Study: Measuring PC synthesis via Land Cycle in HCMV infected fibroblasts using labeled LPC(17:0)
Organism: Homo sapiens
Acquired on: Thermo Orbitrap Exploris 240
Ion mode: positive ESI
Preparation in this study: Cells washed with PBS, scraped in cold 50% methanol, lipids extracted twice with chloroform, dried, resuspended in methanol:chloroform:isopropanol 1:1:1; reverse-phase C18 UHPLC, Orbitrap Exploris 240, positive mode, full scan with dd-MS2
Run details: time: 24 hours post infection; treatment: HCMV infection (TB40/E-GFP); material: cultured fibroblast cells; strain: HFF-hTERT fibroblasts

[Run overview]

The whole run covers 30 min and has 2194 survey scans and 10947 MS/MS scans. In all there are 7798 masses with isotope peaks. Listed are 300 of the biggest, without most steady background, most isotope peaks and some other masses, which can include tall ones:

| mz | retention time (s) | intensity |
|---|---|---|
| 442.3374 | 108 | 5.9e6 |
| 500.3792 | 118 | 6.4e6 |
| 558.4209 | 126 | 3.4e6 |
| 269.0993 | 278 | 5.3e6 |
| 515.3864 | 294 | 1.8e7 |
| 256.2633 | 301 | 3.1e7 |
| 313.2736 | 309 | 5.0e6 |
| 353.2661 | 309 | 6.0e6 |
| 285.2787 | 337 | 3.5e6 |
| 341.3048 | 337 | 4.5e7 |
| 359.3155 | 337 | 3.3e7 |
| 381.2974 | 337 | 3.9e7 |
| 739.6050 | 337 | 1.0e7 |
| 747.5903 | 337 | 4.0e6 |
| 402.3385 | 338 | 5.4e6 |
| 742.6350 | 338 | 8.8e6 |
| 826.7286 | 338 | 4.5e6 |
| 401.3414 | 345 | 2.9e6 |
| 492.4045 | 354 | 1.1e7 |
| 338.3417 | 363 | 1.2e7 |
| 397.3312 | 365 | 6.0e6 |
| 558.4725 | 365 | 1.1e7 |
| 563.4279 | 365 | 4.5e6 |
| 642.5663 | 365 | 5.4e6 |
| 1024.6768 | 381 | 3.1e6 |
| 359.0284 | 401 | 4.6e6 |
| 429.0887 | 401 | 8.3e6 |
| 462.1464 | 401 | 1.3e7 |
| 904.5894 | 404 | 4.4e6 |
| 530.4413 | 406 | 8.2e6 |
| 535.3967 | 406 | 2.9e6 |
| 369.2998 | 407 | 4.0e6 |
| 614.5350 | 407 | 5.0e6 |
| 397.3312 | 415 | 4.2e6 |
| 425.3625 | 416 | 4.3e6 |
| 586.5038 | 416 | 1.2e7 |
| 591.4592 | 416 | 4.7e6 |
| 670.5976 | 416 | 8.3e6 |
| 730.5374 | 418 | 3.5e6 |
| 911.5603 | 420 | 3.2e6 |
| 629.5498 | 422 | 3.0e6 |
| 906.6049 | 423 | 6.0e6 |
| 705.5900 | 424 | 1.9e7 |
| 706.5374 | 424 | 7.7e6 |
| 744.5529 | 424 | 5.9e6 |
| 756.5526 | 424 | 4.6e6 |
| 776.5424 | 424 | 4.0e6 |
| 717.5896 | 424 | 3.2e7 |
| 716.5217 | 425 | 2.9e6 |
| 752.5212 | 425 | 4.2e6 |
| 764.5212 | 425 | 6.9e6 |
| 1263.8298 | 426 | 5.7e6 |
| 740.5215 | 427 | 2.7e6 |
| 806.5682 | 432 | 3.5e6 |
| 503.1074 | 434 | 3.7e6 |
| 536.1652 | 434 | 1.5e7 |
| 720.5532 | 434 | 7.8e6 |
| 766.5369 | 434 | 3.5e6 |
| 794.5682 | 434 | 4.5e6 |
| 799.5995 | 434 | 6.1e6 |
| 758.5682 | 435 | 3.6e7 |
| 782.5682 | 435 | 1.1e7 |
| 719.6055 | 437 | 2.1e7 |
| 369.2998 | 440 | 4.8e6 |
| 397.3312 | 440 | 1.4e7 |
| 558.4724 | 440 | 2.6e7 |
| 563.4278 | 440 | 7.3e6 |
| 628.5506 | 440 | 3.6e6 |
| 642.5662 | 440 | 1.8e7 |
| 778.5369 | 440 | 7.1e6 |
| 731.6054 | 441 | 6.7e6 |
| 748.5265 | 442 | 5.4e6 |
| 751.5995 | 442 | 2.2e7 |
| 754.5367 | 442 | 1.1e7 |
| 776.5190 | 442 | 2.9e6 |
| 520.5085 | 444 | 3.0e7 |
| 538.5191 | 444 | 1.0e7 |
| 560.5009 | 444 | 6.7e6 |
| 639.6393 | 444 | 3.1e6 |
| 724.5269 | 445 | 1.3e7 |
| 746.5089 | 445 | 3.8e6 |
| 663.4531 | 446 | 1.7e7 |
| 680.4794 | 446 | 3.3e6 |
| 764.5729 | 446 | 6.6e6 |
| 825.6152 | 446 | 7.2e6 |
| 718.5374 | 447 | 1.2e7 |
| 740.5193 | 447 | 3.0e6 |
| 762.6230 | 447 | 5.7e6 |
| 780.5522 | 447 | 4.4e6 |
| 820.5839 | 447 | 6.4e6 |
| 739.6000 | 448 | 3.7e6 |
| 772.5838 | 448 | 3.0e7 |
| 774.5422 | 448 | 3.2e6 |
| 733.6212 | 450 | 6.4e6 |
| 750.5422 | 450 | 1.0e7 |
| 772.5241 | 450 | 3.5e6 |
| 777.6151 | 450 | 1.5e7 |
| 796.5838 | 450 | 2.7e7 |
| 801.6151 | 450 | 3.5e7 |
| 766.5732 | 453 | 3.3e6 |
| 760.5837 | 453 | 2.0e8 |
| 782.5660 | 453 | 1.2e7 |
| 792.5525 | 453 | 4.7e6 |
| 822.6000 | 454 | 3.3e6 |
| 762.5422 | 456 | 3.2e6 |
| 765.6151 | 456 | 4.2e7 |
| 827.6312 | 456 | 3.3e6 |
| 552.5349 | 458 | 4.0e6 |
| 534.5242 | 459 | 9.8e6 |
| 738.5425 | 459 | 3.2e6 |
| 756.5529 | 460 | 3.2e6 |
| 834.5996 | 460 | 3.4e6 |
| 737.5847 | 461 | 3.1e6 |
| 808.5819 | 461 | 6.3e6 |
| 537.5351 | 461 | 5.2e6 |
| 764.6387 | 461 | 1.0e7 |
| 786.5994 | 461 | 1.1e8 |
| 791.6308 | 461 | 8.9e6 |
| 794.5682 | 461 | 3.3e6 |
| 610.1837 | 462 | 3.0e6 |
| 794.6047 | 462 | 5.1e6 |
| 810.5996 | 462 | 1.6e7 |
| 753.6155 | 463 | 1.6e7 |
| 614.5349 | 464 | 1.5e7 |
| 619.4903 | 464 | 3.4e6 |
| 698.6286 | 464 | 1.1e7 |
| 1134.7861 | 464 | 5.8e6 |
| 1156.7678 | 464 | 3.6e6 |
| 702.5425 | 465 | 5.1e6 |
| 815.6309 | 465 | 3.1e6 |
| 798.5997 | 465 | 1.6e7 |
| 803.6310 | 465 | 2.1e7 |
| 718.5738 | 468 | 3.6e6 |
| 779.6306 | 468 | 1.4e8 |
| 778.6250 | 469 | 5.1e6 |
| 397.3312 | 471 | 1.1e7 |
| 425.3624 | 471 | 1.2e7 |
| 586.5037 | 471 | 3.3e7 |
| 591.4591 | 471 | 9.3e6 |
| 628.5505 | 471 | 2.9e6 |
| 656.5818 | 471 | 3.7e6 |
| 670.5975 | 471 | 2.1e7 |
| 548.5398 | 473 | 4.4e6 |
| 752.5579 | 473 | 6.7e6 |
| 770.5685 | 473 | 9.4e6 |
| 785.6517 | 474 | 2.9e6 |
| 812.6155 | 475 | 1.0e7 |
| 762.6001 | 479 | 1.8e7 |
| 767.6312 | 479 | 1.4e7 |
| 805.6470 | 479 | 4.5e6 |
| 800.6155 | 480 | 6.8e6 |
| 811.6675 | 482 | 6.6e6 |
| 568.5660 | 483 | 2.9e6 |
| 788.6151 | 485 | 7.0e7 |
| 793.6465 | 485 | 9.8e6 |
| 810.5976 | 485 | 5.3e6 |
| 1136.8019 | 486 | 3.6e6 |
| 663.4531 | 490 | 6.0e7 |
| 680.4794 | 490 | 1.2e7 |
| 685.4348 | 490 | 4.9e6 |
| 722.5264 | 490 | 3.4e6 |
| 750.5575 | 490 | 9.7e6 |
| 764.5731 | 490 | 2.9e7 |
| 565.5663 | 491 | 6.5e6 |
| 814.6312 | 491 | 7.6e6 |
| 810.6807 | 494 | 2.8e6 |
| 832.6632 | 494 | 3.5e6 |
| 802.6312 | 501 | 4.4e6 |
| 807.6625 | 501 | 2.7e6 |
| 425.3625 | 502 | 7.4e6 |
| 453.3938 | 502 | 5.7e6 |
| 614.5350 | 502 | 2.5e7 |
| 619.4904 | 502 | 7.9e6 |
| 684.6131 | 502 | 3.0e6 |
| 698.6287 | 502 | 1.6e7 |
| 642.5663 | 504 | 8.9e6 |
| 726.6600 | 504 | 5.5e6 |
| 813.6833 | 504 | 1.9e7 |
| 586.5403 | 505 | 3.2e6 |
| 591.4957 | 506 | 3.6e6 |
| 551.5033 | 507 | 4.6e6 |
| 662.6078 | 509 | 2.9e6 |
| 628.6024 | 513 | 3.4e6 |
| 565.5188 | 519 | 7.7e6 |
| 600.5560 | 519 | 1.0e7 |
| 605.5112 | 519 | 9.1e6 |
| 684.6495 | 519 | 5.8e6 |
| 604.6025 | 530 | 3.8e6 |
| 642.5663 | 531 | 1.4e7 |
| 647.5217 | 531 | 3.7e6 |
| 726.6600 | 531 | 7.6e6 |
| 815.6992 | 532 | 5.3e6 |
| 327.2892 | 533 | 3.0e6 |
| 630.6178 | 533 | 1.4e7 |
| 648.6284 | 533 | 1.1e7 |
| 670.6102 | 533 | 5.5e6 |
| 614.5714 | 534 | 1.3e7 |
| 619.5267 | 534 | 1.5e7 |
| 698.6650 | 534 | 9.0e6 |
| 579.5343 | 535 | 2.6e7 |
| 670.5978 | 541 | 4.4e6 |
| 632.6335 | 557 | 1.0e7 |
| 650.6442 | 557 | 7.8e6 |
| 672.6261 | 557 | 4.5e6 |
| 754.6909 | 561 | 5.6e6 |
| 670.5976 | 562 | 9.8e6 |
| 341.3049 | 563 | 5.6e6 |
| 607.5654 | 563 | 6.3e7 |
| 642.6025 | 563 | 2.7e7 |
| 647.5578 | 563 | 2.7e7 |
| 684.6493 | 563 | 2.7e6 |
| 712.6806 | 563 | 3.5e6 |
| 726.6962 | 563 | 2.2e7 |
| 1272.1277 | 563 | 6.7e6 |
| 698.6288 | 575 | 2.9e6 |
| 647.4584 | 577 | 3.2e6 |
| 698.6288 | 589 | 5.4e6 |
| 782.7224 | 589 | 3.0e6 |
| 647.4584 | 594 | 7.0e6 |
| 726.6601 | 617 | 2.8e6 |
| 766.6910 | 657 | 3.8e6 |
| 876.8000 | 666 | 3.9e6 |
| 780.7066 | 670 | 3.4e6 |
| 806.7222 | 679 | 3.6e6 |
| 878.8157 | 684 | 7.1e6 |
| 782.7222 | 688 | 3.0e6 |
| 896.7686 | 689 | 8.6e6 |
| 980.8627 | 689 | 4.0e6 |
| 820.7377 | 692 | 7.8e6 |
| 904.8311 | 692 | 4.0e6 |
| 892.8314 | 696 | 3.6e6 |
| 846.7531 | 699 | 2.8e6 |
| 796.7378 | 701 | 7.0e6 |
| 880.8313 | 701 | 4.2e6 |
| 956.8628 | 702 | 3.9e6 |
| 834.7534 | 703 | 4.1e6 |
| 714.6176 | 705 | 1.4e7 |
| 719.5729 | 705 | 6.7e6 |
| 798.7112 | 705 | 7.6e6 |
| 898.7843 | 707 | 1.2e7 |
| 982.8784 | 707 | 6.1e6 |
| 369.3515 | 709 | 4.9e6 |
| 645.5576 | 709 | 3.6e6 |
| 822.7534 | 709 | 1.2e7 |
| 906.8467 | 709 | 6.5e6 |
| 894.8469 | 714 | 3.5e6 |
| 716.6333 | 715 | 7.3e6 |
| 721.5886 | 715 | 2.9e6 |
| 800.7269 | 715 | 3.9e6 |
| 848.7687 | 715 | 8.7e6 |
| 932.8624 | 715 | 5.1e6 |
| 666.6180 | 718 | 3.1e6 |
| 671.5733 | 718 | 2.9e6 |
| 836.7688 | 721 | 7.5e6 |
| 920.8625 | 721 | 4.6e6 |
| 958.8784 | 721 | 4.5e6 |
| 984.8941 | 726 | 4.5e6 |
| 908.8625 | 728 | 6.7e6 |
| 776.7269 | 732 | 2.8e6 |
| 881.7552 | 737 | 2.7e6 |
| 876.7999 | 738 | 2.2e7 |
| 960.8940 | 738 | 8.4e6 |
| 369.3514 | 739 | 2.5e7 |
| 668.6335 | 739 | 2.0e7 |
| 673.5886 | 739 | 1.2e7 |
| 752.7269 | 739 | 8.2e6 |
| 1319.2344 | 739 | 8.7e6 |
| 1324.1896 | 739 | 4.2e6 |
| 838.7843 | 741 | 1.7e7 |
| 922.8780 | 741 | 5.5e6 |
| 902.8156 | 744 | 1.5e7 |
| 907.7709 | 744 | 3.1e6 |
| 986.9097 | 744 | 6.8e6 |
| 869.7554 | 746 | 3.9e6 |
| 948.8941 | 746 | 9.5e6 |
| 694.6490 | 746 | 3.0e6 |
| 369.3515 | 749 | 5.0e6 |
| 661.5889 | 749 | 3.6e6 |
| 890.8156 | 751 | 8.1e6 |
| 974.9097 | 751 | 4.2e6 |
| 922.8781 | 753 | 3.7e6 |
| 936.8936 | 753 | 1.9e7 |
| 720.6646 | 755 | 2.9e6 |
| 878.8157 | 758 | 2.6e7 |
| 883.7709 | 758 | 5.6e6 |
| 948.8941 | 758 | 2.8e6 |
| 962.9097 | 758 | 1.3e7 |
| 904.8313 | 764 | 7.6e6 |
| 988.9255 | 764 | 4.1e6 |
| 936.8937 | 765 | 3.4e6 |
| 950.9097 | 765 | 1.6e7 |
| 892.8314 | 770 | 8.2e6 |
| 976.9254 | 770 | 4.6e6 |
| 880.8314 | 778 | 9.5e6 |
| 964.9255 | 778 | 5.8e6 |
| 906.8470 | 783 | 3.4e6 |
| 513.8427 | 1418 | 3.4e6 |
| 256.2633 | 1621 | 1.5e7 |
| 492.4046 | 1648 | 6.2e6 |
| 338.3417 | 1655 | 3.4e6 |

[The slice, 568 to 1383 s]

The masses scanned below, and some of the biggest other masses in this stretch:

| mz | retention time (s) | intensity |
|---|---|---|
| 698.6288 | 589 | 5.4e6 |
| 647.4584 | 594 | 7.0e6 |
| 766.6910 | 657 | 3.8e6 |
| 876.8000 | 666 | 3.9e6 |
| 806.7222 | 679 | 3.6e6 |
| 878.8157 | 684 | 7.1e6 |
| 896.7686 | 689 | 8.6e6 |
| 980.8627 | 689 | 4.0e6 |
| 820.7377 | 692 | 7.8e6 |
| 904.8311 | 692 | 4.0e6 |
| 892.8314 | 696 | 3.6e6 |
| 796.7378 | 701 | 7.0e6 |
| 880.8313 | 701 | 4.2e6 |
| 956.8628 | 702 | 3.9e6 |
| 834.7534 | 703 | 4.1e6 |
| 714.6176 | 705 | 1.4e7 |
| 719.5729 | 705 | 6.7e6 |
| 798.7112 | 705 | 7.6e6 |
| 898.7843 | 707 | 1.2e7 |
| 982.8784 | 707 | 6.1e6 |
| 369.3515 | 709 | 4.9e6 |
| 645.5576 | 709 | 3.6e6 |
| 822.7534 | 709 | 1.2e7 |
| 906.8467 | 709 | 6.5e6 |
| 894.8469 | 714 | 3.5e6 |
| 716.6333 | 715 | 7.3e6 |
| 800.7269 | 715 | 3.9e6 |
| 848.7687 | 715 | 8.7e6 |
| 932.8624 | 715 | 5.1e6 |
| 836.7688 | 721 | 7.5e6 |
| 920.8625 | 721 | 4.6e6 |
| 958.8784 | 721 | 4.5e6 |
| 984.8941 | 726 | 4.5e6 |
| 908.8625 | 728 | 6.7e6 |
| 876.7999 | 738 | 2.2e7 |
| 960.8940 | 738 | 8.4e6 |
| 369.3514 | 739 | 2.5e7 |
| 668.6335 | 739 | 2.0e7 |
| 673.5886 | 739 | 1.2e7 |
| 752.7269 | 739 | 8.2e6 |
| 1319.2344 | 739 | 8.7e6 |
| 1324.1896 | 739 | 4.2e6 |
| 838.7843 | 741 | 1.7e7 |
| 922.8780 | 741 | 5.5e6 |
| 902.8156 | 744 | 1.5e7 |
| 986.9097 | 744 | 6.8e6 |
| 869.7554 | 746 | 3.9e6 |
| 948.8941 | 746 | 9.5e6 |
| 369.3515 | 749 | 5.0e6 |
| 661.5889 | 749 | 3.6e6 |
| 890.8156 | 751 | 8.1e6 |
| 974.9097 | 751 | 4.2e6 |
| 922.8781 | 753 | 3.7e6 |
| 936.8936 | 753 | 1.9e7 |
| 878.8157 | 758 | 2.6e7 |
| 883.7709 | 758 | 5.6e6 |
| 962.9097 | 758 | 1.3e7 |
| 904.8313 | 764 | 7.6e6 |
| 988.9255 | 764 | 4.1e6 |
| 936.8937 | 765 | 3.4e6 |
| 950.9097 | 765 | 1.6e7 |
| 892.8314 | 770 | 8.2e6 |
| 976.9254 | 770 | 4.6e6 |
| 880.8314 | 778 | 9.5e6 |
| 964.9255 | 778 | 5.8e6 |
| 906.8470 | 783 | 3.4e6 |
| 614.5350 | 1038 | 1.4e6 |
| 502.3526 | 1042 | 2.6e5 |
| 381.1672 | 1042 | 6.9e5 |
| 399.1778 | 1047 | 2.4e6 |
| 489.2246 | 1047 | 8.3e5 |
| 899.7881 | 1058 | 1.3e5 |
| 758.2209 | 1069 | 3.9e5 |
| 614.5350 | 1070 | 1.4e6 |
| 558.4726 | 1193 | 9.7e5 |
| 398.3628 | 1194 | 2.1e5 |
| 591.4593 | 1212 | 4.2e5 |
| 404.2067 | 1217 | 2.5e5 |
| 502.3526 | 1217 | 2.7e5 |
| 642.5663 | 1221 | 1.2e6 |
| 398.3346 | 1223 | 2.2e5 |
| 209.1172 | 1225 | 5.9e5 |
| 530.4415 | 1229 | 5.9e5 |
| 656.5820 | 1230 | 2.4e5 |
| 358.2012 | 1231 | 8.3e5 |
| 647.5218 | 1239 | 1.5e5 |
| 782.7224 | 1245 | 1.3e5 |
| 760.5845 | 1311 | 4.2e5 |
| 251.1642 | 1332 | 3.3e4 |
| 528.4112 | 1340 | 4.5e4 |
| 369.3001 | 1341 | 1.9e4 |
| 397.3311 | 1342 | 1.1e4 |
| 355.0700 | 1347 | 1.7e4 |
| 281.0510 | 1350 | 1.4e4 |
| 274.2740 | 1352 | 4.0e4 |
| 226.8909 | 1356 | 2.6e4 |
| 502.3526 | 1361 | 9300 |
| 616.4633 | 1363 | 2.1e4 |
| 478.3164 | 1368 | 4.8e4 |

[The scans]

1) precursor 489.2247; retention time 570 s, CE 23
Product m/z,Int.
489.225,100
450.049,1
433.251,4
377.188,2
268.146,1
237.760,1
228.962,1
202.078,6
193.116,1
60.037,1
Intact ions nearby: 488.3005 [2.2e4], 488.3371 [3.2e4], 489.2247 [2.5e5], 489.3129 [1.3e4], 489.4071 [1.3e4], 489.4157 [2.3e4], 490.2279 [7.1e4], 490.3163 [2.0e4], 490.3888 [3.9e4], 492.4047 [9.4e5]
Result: No formula scored well. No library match.

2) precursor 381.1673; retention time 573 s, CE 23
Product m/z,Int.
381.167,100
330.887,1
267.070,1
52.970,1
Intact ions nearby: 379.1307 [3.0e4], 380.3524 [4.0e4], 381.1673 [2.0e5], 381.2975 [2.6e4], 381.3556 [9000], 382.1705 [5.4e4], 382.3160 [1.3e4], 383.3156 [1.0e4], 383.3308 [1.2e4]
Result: Tentative composition C21H26NaO5+. This ion alone may not settle the call.

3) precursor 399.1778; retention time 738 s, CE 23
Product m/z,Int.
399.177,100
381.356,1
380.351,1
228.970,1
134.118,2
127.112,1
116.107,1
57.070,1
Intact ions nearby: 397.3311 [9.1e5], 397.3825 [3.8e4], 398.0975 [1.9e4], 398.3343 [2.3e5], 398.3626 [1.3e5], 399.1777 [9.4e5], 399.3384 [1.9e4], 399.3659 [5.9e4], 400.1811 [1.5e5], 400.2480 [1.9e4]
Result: Tentative composition C21H28NaO6+. This ion alone may not settle the call.

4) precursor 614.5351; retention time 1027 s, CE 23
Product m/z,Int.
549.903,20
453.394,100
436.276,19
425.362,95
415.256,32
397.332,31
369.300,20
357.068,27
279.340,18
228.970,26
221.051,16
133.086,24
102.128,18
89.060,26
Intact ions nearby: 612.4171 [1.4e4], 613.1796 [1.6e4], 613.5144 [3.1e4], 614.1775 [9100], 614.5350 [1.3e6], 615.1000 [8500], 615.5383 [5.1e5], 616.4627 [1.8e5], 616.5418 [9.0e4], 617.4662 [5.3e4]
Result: Likely formula C36H68O6 ([M+NH4]+, ion C36H72NO6+). Class: Glycerolipids.
Peak formulas, by exact mass: 369.300: C22H41O4+ | 397.332: C24H45O4+ | 425.362: C26H49O4+ | 453.394: C28H53O4+

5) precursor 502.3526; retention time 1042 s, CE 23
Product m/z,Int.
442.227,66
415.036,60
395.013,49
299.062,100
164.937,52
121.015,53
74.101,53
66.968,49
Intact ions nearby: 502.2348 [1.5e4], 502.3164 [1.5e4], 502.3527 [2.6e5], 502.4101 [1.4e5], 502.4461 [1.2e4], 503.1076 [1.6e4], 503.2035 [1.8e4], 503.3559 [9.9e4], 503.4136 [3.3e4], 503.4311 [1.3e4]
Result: Tentative composition C30H48NO5+. This scan alone may not settle the call. Much of the strong signal is not assigned to this ion.

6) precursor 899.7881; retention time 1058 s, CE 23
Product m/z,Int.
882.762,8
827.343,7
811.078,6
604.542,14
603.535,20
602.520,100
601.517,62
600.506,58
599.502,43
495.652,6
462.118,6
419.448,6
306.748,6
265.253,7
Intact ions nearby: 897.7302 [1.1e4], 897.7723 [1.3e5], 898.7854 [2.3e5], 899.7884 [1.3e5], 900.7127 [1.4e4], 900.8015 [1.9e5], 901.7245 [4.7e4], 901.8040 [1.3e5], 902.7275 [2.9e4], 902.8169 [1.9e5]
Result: The ion is C57H104NO6+. What was isolated is the M+1 isotope of that ion.

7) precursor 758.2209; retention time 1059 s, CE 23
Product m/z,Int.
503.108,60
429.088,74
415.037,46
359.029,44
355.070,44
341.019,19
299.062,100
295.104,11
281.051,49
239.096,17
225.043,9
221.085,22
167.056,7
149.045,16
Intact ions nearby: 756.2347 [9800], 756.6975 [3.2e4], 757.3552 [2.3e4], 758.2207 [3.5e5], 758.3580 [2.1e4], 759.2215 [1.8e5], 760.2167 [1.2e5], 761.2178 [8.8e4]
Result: No formula scored well. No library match.

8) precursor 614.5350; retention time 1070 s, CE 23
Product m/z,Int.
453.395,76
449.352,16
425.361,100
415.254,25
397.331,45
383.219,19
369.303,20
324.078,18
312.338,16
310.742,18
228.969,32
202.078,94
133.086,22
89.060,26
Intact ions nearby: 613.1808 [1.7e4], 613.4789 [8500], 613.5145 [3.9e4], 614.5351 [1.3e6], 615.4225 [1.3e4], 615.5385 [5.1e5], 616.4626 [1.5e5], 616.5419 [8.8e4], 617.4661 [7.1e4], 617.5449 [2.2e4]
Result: Tentative composition C36H72NO6+.
Peak formulas, by exact mass: 397.331: C24H45O4+ | 425.361: C26H49O4+ | 453.395: C28H53O4+

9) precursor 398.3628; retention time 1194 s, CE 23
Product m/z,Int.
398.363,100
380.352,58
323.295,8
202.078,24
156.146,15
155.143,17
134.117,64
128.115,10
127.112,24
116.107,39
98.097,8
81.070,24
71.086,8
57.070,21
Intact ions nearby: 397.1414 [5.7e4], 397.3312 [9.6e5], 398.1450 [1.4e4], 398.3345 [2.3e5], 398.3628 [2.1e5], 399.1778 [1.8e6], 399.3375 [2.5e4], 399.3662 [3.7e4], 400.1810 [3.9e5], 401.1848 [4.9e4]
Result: Likely formula C24H47NO3 ([M+H]+, ion C24H48NO3+). Class: Fatty Acyls.
Peak formulas, by exact mass: 57.070: C4H9+ | 71.086: C5H11+ | 81.070: C6H9+ | 98.097: C6H12N+ | 116.107: C6H14NO+ | 127.112: C8H15O+ | 134.117: C6H16NO2+ | 155.143: C10H19O+ | 323.295: C21H39O2+ loss of C3H9NO | 380.352: C24H46NO2+ loss of H2O | 398.363: C24H48NO3+ (precursor)

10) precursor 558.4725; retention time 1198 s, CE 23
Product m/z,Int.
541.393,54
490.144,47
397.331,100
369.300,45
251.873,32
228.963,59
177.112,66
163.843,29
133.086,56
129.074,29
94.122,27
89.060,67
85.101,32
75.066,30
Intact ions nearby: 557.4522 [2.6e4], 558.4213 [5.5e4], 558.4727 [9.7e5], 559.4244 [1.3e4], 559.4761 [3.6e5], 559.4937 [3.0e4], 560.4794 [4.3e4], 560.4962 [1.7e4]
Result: The ion is C32H64NO6+. Class: Glycerolipids.
Peak formulas, by exact mass: 85.101: C6H13+ | 369.300: C22H41O4+ | 397.331: C24H45O4+

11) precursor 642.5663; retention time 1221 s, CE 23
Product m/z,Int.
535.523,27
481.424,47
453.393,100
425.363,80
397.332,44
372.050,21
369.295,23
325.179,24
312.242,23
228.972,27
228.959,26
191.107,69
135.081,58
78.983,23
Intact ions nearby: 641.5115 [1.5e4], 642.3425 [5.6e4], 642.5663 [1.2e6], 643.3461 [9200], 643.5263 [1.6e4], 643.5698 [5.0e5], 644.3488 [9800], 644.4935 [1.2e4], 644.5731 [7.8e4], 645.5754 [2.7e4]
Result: Tentative composition C38H76NO6+.
Peak formulas, by exact mass: 135.081: C9H11O+ | 191.107: C12H15O2+ | 397.332: C24H45O4+ | 425.363: C26H49O4+ | 453.393: C28H53O4+ | 481.424: C30H57O4+

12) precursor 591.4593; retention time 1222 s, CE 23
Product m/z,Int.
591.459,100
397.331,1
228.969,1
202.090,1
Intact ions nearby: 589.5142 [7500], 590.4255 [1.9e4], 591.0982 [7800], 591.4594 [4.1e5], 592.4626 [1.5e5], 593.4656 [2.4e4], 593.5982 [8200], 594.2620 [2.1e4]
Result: The ion is C34H64NaO6+. This ion alone may not settle the call.

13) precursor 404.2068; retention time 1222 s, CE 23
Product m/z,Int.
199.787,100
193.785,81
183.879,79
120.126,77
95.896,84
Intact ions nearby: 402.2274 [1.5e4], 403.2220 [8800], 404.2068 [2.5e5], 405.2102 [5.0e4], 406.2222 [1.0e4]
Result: Tentative composition C22H30NO6+. This scan alone may not settle the call. Much of the strong signal is not assigned to this ion.

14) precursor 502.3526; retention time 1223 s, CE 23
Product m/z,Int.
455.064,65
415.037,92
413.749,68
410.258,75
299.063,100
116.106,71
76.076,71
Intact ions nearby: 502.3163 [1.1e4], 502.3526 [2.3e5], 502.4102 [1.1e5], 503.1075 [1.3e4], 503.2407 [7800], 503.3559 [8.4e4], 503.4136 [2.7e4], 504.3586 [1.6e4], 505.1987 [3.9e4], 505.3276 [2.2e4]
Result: Likely siloxane background ion. This scan alone may not settle the call.

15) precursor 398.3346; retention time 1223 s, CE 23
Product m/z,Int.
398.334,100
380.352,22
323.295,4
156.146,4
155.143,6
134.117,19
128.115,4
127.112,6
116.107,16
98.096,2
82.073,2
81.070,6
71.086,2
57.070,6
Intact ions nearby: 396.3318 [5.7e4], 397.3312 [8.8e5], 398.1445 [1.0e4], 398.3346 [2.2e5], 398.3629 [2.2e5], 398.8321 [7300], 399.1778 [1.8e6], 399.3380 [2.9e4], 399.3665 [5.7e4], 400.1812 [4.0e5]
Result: The ion is C24H45O4+. What was isolated is the M+1 isotope of that ion. The spectrum may be mixed.

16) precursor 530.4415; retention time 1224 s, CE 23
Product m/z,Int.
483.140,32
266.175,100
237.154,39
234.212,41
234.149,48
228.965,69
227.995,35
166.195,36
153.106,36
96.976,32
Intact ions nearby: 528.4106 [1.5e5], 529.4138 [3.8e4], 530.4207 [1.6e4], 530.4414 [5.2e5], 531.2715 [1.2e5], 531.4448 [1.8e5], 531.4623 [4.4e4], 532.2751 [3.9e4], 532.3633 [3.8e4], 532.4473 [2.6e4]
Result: The ion is C30H60NO6+. This scan alone may not settle the call. Much of the strong signal is not assigned to this ion.

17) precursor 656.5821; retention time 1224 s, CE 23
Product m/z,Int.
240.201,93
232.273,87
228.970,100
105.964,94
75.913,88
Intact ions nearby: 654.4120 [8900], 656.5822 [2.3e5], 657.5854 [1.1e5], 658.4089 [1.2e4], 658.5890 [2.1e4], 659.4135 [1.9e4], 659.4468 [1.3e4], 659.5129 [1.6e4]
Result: Tentative composition C39H78NO6+. This scan alone may not settle the call. Much of the strong signal is not assigned to this ion.

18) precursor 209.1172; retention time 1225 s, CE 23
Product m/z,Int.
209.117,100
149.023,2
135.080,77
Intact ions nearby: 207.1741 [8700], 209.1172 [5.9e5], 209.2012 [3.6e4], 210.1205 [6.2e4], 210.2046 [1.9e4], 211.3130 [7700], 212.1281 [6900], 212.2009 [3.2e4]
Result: Likely formula C12H16O3 ([M+H]+, ion C12H17O3+).
Peak formulas, by exact mass: 135.080: C9H11O+ loss of C3H6O2 | 209.117: C12H17O3+ (precursor)

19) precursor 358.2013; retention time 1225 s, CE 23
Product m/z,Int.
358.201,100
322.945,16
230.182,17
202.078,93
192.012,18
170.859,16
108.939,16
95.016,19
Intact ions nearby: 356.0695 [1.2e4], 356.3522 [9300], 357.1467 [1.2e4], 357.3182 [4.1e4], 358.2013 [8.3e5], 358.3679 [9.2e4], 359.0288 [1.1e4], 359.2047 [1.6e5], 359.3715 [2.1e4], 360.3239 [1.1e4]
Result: Tentative composition C21H28NO4+. This scan alone may not settle the call.

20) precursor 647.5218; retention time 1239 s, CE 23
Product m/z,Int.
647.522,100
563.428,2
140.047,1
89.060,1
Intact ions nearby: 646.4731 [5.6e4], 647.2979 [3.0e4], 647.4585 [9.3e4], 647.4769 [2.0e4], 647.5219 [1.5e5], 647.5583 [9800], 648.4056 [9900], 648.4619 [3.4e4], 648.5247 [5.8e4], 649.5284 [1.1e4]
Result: Tentative composition C38H72NaO6+.
Peak formulas, by exact mass: 140.047: C7H8O3+• | 563.428: C32H60NaO6+ loss of C6H12 | 647.522: C38H72NaO6+ (precursor)

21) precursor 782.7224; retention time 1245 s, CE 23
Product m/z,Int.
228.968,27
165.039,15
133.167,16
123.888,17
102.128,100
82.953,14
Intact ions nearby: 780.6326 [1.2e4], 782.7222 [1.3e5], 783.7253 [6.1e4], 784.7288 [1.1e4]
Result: The ion is C48H96NO6+.
Peak formulas, by exact mass: 165.039: C5H9O6+

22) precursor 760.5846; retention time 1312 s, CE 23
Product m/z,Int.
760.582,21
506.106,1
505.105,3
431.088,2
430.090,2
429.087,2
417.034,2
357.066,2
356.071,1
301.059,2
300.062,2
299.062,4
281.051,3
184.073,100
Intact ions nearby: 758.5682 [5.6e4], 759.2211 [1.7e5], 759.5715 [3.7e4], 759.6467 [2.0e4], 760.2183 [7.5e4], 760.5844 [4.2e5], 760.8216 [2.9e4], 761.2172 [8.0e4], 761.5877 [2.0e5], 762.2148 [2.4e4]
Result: Fragments are those of a phosphatidylcholine. Mass fits PC 34:1, C42H82NO8P, as [M+H]+.
Peak formulas, by exact mass: 184.073: C5H15NO4P+ | 760.582: C42H83NO8P+ (precursor)

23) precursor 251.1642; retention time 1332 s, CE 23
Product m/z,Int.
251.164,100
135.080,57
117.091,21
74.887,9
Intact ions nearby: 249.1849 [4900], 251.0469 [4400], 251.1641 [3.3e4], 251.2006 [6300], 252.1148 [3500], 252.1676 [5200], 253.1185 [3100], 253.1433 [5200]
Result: The ion is C15H23O3+.
Peak formulas, by exact mass: 117.091: C6H13O2+ | 135.080: C9H11O+ | 251.164: C15H23O3+ (precursor)

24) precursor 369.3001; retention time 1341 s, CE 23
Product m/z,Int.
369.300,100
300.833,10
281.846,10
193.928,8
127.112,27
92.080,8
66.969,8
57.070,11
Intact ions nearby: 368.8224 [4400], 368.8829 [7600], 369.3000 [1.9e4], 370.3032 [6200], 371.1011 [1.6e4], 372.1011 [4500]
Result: Tentative composition C22H41O4+. This scan alone may not settle the call.

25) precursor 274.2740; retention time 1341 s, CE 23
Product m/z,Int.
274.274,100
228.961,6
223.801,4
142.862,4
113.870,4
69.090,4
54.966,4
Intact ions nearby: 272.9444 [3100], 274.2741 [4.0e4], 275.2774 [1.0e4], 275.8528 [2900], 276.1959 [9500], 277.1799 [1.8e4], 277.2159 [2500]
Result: Tentative composition C16H36NO2+.

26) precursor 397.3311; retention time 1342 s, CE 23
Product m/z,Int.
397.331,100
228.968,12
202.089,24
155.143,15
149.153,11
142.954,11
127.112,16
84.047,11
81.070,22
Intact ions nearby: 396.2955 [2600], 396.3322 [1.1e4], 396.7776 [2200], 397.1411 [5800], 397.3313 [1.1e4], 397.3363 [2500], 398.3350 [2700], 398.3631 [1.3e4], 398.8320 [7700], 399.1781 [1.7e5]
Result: The ion is C24H45O4+. This scan alone may not settle the call.

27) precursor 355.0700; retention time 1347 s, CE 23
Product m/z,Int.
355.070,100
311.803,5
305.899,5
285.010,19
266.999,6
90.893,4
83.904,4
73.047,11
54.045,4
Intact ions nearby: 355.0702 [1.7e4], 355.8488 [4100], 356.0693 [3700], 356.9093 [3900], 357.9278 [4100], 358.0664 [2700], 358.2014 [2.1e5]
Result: Likely siloxane background ion. This scan alone may not settle the call.

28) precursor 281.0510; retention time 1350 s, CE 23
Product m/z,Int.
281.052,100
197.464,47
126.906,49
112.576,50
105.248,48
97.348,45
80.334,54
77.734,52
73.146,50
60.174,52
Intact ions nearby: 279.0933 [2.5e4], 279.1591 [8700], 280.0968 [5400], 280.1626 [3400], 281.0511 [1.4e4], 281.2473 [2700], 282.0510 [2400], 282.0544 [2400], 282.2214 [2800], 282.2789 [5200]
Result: Tentative composition C20H10P+. May be an in-source fragment. Much of the strong signal is not assigned to this ion.

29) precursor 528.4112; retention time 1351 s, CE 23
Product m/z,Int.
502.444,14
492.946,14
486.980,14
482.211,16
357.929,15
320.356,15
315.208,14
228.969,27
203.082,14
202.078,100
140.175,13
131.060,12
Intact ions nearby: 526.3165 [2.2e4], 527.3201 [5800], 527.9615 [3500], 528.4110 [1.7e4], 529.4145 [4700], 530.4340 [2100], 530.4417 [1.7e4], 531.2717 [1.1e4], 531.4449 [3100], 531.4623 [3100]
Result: Tentative composition C26H58NO9+. This scan alone may not settle the call. Much of the strong signal is not assigned to this ion.

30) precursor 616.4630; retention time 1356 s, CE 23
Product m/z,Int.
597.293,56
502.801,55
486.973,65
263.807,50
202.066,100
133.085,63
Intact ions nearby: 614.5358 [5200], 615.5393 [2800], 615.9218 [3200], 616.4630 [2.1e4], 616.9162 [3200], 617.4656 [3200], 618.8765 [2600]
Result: Tentative composition C30H66NO11+. This scan alone may not settle the call. Much of the strong signal is not assigned to this ion.

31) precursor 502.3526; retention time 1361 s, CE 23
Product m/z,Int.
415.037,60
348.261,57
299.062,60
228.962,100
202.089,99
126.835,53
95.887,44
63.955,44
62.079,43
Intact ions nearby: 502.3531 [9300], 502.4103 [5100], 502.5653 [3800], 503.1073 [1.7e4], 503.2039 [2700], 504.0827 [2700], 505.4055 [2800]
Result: Likely siloxane background ion. This scan alone may not settle the call.

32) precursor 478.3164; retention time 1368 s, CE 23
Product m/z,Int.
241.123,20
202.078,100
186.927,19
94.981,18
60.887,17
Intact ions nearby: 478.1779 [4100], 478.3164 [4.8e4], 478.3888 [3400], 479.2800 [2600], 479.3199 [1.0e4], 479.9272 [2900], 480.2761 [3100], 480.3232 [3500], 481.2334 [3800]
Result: Ranked ion formulas (unconfirmed): C27H44NO6+ 0.32. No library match.

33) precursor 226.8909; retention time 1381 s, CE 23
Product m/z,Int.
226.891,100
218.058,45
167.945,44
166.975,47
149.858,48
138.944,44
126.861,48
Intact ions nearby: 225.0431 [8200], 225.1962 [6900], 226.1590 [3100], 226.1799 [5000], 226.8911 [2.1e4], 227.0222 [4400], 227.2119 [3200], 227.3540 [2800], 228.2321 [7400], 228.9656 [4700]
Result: Likely inorganic or metal-containing ion.

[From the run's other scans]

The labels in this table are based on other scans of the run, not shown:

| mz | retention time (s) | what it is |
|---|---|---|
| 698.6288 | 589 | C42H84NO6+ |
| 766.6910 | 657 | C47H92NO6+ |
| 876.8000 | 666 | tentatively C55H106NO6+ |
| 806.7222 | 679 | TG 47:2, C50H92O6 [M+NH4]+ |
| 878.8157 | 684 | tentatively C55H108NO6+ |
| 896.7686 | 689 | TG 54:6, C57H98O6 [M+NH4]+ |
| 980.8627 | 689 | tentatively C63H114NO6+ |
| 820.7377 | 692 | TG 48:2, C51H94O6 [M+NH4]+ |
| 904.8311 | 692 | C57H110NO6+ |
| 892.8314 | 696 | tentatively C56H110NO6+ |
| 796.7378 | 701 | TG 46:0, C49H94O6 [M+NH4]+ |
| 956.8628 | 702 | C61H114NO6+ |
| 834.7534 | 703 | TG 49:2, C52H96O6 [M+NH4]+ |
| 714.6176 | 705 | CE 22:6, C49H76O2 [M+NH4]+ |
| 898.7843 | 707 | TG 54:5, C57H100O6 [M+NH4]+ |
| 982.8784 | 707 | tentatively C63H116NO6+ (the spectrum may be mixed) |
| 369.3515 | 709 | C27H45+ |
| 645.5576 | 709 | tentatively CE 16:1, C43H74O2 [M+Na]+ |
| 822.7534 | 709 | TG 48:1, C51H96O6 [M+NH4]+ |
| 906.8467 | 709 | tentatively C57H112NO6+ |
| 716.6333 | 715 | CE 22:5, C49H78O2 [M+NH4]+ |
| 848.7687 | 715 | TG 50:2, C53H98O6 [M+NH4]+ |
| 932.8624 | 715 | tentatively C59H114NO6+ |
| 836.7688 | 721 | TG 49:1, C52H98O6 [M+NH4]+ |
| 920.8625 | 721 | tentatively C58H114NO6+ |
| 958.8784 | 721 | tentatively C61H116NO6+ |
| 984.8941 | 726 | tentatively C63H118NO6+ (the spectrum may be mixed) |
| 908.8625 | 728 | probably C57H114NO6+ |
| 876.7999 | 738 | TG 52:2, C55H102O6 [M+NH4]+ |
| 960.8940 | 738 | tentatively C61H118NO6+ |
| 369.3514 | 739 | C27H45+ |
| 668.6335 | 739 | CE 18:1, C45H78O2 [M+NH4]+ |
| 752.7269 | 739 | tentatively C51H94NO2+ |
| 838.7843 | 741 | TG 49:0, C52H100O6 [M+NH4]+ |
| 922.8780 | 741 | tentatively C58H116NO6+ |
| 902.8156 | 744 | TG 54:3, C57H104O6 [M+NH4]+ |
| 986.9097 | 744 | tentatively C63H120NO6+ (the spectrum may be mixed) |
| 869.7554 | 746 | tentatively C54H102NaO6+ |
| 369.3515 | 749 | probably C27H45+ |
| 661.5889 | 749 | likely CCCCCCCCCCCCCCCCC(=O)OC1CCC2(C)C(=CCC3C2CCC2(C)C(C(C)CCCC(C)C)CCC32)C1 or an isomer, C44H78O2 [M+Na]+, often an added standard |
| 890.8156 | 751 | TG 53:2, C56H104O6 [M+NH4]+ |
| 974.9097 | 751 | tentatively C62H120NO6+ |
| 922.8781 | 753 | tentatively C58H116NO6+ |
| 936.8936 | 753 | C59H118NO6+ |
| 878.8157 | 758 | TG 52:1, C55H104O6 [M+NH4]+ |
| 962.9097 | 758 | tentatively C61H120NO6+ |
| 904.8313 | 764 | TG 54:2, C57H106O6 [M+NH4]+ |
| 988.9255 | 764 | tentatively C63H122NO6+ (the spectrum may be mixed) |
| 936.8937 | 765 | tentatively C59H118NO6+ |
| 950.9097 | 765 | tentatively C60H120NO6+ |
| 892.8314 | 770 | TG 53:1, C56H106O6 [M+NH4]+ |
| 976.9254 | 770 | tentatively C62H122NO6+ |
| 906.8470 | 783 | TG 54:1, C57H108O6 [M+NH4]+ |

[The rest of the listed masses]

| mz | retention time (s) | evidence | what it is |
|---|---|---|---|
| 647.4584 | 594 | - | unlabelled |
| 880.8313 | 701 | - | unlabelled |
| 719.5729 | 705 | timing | probably [M+Na]+ of the molecule that gives 714.6176 (CE 22:6) |
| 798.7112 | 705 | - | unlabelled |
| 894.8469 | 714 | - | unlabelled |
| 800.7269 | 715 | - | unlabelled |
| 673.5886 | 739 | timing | probably [M+Na]+ of the molecule that gives 668.6335 (CE 18:1) |
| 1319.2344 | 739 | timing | probably [2M+NH4]+ of the molecule that gives 668.6335 (CE 18:1) |
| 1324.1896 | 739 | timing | probably [2M+Na]+ of the molecule that gives 668.6335 (CE 18:1) |
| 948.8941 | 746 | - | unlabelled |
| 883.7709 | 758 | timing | probably [M+Na]+ of the molecule that gives 878.8157 (TG 52:1) |
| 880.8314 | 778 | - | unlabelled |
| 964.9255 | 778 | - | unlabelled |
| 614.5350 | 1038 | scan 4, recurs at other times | probably C36H68O6 [M+NH4]+ (perhaps background, or a peak's tail) |
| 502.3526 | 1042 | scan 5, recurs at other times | tentatively C30H48NO5+ (the spectrum may be mixed) (perhaps background, or a peak's tail) |
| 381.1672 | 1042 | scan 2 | tentatively C21H26NaO5+ |
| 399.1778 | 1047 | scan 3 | tentatively C21H28NaO6+ |
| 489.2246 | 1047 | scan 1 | unlabelled |
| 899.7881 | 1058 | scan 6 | perhaps an isotope peak of C57H104NO6+ |
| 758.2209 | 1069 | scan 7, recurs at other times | unlabelled (perhaps background, or a peak's tail) |
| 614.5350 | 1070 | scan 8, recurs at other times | tentatively C36H72NO6+ (perhaps background, or a peak's tail) |
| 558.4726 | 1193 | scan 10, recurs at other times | C32H64NO6+ (perhaps background, or a peak's tail) |
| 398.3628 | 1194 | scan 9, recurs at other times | probably C24H47NO3 [M+H]+ (perhaps background, or a peak's tail) |
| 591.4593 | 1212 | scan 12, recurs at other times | probably C34H64NaO6+ (perhaps background, or a peak's tail) |
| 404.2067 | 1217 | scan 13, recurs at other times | tentatively C22H30NO6+ (the spectrum may be mixed) (perhaps background, or a peak's tail) |
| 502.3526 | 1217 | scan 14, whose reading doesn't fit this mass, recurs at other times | unlabelled (perhaps background, or a peak's tail) |
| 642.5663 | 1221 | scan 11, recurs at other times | tentatively C38H76NO6+ (perhaps background, or a peak's tail) |
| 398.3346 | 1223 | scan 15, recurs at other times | perhaps an isotope peak of C24H45O4+ (perhaps background, or a peak's tail) |
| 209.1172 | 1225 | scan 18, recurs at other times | probably C12H16O3 [M+H]+ (perhaps background, or a peak's tail) |
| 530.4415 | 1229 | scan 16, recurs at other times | probably C30H60NO6+ (the spectrum may be mixed) (perhaps background, or a peak's tail) |
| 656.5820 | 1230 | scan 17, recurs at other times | tentatively C39H78NO6+ (the spectrum may be mixed) (perhaps background, or a peak's tail) |
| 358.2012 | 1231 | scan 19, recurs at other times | tentatively C21H28NO4+ (perhaps background, or a peak's tail) |
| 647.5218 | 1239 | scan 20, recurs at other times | tentatively C38H72NaO6+ (perhaps background, or a peak's tail) |
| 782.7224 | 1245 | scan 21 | C48H96NO6+ |
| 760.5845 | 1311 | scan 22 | PC 34:1, C42H82NO8P [M+H]+ |
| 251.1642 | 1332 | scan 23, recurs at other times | C15H23O3+ (perhaps background, or a peak's tail) |
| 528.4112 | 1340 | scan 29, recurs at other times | tentatively C26H58NO9+ (the spectrum may be mixed) (perhaps background, or a peak's tail) |
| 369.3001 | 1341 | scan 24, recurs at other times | tentatively C22H41O4+ (perhaps background, or a peak's tail) |
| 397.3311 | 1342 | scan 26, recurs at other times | probably C24H45O4+ (perhaps background, or a peak's tail) |
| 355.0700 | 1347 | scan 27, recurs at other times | probably a siloxane background ion (perhaps background, or a peak's tail) |
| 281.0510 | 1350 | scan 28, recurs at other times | tentatively C20H10P+ (the spectrum may be mixed) (perhaps background, or a peak's tail) |
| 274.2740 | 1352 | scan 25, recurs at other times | tentatively C16H36NO2+ (perhaps background, or a peak's tail) |
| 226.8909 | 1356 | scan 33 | probably an inorganic or metal-containing ion |
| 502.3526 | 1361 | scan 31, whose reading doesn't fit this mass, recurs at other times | unlabelled (perhaps background, or a peak's tail) |
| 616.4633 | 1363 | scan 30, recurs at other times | tentatively C30H66NO11+ (the spectrum may be mixed) (perhaps background, or a peak's tail) |
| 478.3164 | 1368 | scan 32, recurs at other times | unlabelled (perhaps background, or a peak's tail) |

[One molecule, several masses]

- At 705 s, 2 masses probably come from one molecule, CE 22:6 (C49H76O2): 714.6176 [M+NH4]+ and 719.5729 [M+Na]+.
- At 739 s, 4 masses probably come from one molecule, CE 18:1 (C45H78O2): 668.6335 [M+NH4]+, 673.5886 [M+Na]+, 1324.1896 [2M+Na]+ and 1319.2344 [2M+NH4]+.
- At 758 s, 2 masses probably come from one molecule, TG 52:1 (C55H104O6): 878.8157 [M+NH4]+ and 883.7709 [M+Na]+.